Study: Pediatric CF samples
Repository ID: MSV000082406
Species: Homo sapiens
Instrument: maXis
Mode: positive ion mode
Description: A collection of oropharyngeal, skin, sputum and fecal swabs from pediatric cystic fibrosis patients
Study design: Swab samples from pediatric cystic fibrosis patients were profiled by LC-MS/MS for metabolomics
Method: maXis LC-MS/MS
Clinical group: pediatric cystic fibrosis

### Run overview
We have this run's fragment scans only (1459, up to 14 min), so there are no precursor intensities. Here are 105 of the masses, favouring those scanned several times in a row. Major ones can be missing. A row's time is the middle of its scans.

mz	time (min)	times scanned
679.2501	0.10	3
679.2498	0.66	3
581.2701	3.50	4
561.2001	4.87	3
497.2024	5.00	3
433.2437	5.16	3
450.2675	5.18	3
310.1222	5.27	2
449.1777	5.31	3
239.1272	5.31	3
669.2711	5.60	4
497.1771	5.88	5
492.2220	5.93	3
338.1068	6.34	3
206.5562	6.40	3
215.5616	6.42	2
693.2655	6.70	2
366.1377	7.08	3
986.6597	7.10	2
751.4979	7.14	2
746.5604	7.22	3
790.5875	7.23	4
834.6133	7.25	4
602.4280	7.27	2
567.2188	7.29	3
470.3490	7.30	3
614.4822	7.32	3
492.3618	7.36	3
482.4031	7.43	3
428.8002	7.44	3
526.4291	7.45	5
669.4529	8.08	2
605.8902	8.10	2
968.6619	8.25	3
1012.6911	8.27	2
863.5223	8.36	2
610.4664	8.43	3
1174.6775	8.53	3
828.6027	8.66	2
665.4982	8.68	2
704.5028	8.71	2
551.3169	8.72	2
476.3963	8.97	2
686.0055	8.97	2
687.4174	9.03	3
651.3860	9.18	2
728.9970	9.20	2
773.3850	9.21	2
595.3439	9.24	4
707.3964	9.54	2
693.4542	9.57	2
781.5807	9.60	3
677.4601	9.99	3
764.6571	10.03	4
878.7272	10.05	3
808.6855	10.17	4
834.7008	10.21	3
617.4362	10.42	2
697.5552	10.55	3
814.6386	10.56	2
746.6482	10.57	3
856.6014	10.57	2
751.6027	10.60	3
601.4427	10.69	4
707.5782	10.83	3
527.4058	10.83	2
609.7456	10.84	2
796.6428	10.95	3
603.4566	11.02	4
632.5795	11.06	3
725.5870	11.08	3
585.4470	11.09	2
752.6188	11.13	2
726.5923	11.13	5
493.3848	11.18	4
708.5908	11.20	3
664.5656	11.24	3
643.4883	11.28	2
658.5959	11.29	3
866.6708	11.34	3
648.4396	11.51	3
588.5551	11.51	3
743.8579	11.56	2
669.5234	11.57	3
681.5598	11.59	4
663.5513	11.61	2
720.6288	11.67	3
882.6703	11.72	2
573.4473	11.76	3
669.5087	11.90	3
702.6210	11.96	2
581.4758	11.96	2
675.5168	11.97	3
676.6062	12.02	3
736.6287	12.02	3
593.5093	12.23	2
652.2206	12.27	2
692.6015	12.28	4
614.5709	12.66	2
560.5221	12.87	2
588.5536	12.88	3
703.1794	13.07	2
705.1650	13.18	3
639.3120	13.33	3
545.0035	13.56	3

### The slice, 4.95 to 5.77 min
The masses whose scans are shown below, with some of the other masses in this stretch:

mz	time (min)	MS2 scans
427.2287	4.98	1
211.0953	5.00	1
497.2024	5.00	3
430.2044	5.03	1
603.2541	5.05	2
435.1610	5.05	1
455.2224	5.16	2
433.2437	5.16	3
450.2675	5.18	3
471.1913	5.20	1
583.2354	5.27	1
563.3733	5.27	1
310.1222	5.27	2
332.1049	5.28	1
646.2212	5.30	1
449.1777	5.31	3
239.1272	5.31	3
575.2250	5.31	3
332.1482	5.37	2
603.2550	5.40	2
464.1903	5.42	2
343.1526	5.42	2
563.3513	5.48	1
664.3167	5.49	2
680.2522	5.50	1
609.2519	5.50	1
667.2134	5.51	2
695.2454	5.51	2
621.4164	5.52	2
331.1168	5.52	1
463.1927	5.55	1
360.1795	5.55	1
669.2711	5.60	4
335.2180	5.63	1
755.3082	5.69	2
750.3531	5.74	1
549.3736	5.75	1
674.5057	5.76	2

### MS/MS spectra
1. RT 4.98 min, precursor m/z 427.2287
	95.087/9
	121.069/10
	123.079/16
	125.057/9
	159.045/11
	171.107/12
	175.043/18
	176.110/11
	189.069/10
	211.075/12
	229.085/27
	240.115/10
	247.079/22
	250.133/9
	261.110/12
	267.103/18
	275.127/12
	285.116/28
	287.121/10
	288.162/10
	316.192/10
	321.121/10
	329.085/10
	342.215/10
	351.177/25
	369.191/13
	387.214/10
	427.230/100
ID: Ion formula C20H36NaO8+; adduct and structure open. Another ion of the same compound would help confirm this.

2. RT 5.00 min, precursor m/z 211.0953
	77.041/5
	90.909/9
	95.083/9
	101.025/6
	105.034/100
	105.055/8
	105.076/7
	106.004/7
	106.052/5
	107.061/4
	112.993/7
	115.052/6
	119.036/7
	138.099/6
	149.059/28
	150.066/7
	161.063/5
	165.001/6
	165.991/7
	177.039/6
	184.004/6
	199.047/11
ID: Likely formula C11H14O4 ([M+H]+, ion C11H15O4+). Estimated probability 0.87.
Peak formulas, by exact mass:
- 105.034 C7H5O+
- 149.059 C9H9O2+ (loss of C2H6O2)
Candidates for C11H14O4 [M+H]+, with the chance of each:
- 2-(2-Hydroxyethoxy)ethyl benzoate, O=C(OCCOCCO)c1ccccc1: 36%
- something else: 64%

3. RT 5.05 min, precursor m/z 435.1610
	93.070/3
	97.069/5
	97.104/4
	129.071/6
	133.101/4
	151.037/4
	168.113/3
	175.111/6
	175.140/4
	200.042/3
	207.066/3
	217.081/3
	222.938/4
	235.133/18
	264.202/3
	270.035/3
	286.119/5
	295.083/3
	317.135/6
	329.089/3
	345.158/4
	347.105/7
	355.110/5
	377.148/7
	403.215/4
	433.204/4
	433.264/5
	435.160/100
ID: Tentative composition C20H28NaO9+. This scan alone may not settle the call.

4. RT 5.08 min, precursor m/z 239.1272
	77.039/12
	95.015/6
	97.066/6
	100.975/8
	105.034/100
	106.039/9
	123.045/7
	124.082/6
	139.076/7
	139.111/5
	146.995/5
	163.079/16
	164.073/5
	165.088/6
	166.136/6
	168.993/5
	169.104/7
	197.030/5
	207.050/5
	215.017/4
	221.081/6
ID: Tentative composition C13H19O4+. This scan alone may not settle the call. Estimated probability 0.80.
Peak formulas, by exact mass:
- 77.039 C6H5+
- 105.034 C7H5O+
- 139.111 C9H15O+

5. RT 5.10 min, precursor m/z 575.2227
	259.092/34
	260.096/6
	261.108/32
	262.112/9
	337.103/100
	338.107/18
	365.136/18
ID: Tentative composition C31H36NaO9+. Estimated probability 0.60.
Peak formulas, by exact mass:
- 259.092 C13H16NaO4+
- 261.108 C13H18NaO4+
- 337.103 C18H18NaO5+

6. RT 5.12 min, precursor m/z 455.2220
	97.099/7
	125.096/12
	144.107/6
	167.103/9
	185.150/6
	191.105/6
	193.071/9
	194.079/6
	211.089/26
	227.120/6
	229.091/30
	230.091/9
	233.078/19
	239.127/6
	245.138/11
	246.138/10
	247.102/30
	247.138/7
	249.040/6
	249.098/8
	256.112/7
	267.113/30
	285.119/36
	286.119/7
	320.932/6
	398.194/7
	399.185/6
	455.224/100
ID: Tentative composition C21H36NaO9+. Another ion of the same compound would help confirm this.

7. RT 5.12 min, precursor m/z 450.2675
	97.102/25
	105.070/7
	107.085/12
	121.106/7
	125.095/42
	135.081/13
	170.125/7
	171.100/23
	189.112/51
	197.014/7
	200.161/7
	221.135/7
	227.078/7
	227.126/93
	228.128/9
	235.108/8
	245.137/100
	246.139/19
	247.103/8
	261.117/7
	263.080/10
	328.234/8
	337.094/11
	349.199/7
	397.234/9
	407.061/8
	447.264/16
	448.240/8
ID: Tentative composition C21H40NO9+.
Peak formulas, by exact mass:
- 105.070 C8H9+
- 107.085 C8H11+
- 125.095 C8H13O+
- 135.081 C9H11O+
- 171.100 C9H15O3+
- 189.112 C9H17O4+
- 227.126 C12H19O4+
- 245.137 C12H21O5+
- 349.199 C20H29O5+

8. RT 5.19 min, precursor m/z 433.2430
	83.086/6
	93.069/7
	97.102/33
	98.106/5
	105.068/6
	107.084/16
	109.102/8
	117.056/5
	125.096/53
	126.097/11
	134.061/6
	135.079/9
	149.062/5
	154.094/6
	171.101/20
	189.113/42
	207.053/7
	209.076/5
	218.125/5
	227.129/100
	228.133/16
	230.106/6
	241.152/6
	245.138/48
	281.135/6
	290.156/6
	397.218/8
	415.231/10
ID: Tentative composition C21H37O9+. This scan alone may not settle the call.

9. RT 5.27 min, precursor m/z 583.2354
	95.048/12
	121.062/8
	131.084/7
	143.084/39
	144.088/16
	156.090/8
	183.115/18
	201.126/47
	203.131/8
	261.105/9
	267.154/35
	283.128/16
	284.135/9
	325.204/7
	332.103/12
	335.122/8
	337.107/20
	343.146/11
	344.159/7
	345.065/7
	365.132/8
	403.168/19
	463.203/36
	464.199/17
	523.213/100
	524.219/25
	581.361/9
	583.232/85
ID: Ion formula C26H40NaO13+; adduct and structure open. This scan alone may not settle the call. Estimated probability 0.93.
Peak formulas, by exact mass:
- 95.048 C6H7O+
- 121.062 C6H10NaO+
- 143.084 C11H11+
- 201.126 C14H17O+
- 283.128 C16H20NaO3+
- 464.199 C22H33NaO9+•
- 523.213 C24H36NaO11+ (loss of C2H4O2)
- 583.232 precursor

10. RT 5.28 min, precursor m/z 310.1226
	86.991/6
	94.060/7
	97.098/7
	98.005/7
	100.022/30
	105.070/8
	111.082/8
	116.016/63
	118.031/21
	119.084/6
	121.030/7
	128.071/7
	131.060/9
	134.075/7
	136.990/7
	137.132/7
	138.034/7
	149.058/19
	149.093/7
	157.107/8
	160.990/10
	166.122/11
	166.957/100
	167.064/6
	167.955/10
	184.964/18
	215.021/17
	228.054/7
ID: Small ions: 137.132 C10H17+, 131.060 C8H7N2+.

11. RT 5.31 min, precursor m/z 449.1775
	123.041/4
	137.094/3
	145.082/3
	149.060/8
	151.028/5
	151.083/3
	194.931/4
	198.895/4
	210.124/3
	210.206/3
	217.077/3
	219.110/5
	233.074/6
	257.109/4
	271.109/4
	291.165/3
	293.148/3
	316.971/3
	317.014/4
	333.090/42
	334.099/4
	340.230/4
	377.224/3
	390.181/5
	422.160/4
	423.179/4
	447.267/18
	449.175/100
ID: Tentative composition C21H30NaO9+. This scan alone may not settle the call.

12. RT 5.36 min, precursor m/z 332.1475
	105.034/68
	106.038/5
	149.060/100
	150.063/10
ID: [M+NH4]+ of C18H18O5; probably Diethylene glycol dibenzoate, O=C(OCCOCCOC(=O)c1ccccc1)c1ccccc1 or a near isomer. Estimated probability 0.86. Likely class: Benzene and substituted derivatives.
Peak formulas, by exact mass:
- 105.034 C7H5O+
- 149.060 C9H9O2+
Candidates for C18H18O5 [M+NH4]+, with the chance of each:
- Diethylene glycol dibenzoate, O=C(OCCOCCOC(=O)c1ccccc1)c1ccccc1: 47%
- something else: 53%

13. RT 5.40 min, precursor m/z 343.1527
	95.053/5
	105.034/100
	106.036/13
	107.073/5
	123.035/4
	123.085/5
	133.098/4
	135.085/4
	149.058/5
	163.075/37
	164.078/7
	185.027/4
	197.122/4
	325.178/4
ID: Tentatively Di(propylene glycol) dibenzoate, CC(COCC(C)OC(=O)c1ccccc1)OC(=O)c1ccccc1 or a related isomer (C20H22O5, [M+H]+). Estimated probability 0.58.
Peak formulas, by exact mass:
- 105.034 C7H5O+
- 149.058 C9H9O2+
- 163.075 C10H11O2+
Candidates for C20H22O5 [M+H]+, with the chance of each:
- Di(propylene glycol) dibenzoate, CC(COCC(C)OC(=O)c1ccccc1)OC(=O)c1ccccc1: 43%
- 2-(2-benzoyloxypropoxy)propyl benzoate, CC(COC(=O)c1ccccc1)OCC(C)OC(=O)c1ccccc1: 11%
- something else: 46%

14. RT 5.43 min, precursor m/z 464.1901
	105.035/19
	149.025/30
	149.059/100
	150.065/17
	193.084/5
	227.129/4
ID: Ion formula C23H30NO9+; adduct and structure open. This scan alone may not settle the call. Estimated probability 0.95.
Peak formulas, by exact mass:
- 149.059 C9H9O2+

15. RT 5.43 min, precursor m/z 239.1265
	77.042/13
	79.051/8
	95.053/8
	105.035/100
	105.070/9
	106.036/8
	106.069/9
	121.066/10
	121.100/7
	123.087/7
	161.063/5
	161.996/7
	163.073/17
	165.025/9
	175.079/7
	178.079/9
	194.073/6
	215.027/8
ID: Tentative composition C13H19O4+. This scan alone may not settle the call.

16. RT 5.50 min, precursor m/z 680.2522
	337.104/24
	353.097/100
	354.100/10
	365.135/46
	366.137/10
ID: Ranked ion formulas (unconfirmed): C30H43NNaO15+, score 0.20.

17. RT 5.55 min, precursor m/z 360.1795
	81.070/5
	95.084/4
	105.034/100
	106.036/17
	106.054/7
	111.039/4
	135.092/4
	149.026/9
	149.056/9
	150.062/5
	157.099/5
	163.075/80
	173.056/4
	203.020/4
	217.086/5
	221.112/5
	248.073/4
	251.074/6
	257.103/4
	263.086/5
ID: Ion formula C20H26NO5+; adduct and structure open. This scan alone may not settle the call. Estimated probability 0.91.
Peak formulas, by exact mass:
- 81.070 C6H9+
- 105.034 C7H5O+
- 163.075 C10H11O2+
- 217.086 C13H13O3+

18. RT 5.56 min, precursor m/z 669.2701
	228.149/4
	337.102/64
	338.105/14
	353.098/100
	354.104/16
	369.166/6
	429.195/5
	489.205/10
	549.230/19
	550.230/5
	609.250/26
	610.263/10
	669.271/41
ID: Tentative composition C30H46NaO15+. Estimated probability 0.69.
Peak formulas, by exact mass:
- 369.166 C20H26NaO5+
- 429.195 C17H33O12+
- 609.250 C28H42NaO13+ (loss of C2H4O2)
- 610.263 C30H42O13+•
- 669.271 precursor

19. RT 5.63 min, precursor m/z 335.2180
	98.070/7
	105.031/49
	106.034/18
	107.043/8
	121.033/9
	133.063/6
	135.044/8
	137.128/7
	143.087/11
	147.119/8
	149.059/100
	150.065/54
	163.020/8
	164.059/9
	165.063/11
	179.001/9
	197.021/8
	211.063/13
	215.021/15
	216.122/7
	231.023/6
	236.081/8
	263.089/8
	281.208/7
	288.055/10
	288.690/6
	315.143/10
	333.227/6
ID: Tentative composition C18H32NaO4+. Estimated probability 0.87.
Peak formulas, by exact mass:
- 105.031 C5H6NaO+
- 133.063 C9H9O+
- 135.044 C8H7O2+
- 149.059 C9H9O2+
- 281.208 C15H30NaO3+ (loss of C3H2O)

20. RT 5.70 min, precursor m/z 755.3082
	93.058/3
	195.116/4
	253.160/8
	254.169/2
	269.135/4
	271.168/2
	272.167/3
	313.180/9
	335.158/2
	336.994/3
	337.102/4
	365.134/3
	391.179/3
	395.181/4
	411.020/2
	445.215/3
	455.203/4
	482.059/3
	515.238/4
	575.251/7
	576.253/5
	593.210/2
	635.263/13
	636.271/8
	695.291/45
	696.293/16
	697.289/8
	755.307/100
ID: Tentative composition C34H52NaO17+. Estimated probability 0.67.
Peak formulas, by exact mass:
- 195.116 C15H15+
- 269.135 C12H22NaO5+
- 271.168 C18H23O2+
- 313.180 C20H25O3+
- 337.102 C18H18NaO5+
- 365.134 C20H22NaO5+
- 391.179 C14H31O12+
- 395.181 C22H28NaO5+
- 411.020 C16H11O13+
- 455.203 C24H32NaO7+
- 576.253 C28H41NaO11+•
- 635.263 C30H44NaO13+
- 636.271 C30H45NaO13+•
- 695.291 C34H47O15+
- 755.307 precursor

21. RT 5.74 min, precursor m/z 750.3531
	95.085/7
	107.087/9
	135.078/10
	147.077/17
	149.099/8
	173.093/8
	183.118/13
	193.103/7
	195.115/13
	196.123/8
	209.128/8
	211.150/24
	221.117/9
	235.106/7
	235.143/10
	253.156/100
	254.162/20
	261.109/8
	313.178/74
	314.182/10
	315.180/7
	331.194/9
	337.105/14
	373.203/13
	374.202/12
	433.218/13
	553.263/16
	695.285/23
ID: Tentative composition C34H56NO17+. Another ion of the same compound would help confirm this.

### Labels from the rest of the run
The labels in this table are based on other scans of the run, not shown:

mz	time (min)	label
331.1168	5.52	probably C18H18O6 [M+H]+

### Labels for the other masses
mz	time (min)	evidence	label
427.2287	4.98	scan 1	probably C20H36NaO8+
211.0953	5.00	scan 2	probably C11H14O4 [M+H]+
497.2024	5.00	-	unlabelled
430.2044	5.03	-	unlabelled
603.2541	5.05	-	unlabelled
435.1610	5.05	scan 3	tentatively C20H28NaO9+
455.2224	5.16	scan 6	tentatively C21H36NaO9+
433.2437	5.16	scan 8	tentatively C21H37O9+
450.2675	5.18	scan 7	tentatively C21H40NO9+
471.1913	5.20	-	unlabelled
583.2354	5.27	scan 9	probably C26H40NaO13+
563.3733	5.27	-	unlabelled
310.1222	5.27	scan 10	unlabelled
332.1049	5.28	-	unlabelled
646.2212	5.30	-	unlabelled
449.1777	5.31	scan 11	tentatively C21H30NaO9+
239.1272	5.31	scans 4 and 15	tentatively C13H19O4+
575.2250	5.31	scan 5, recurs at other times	tentatively C31H36NaO9+ (perhaps background, or a peak's tail)
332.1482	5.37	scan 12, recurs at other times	likely Diethylene glycol dibenzoate or an isomer, C18H18O5 [M+NH4]+, usually a lab contaminant (perhaps background, or a peak's tail)
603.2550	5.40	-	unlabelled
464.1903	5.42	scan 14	probably C23H30NO9+
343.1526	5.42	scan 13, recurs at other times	tentatively Di(propylene glycol) dibenzoate or an isomer, C20H22O5 [M+H]+, usually a lab contaminant (perhaps background, or a peak's tail)
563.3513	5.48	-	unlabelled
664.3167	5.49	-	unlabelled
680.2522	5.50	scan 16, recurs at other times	unlabelled (perhaps background, or a peak's tail)
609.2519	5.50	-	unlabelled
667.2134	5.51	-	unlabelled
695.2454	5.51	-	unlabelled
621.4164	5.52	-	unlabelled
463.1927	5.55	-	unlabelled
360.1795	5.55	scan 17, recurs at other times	probably C20H26NO5+ (perhaps background, or a peak's tail)
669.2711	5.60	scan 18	tentatively C30H46NaO15+
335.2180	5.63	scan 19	tentatively C18H32NaO4+
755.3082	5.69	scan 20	tentatively C34H52NaO17+
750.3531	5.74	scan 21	tentatively C34H56NO17+
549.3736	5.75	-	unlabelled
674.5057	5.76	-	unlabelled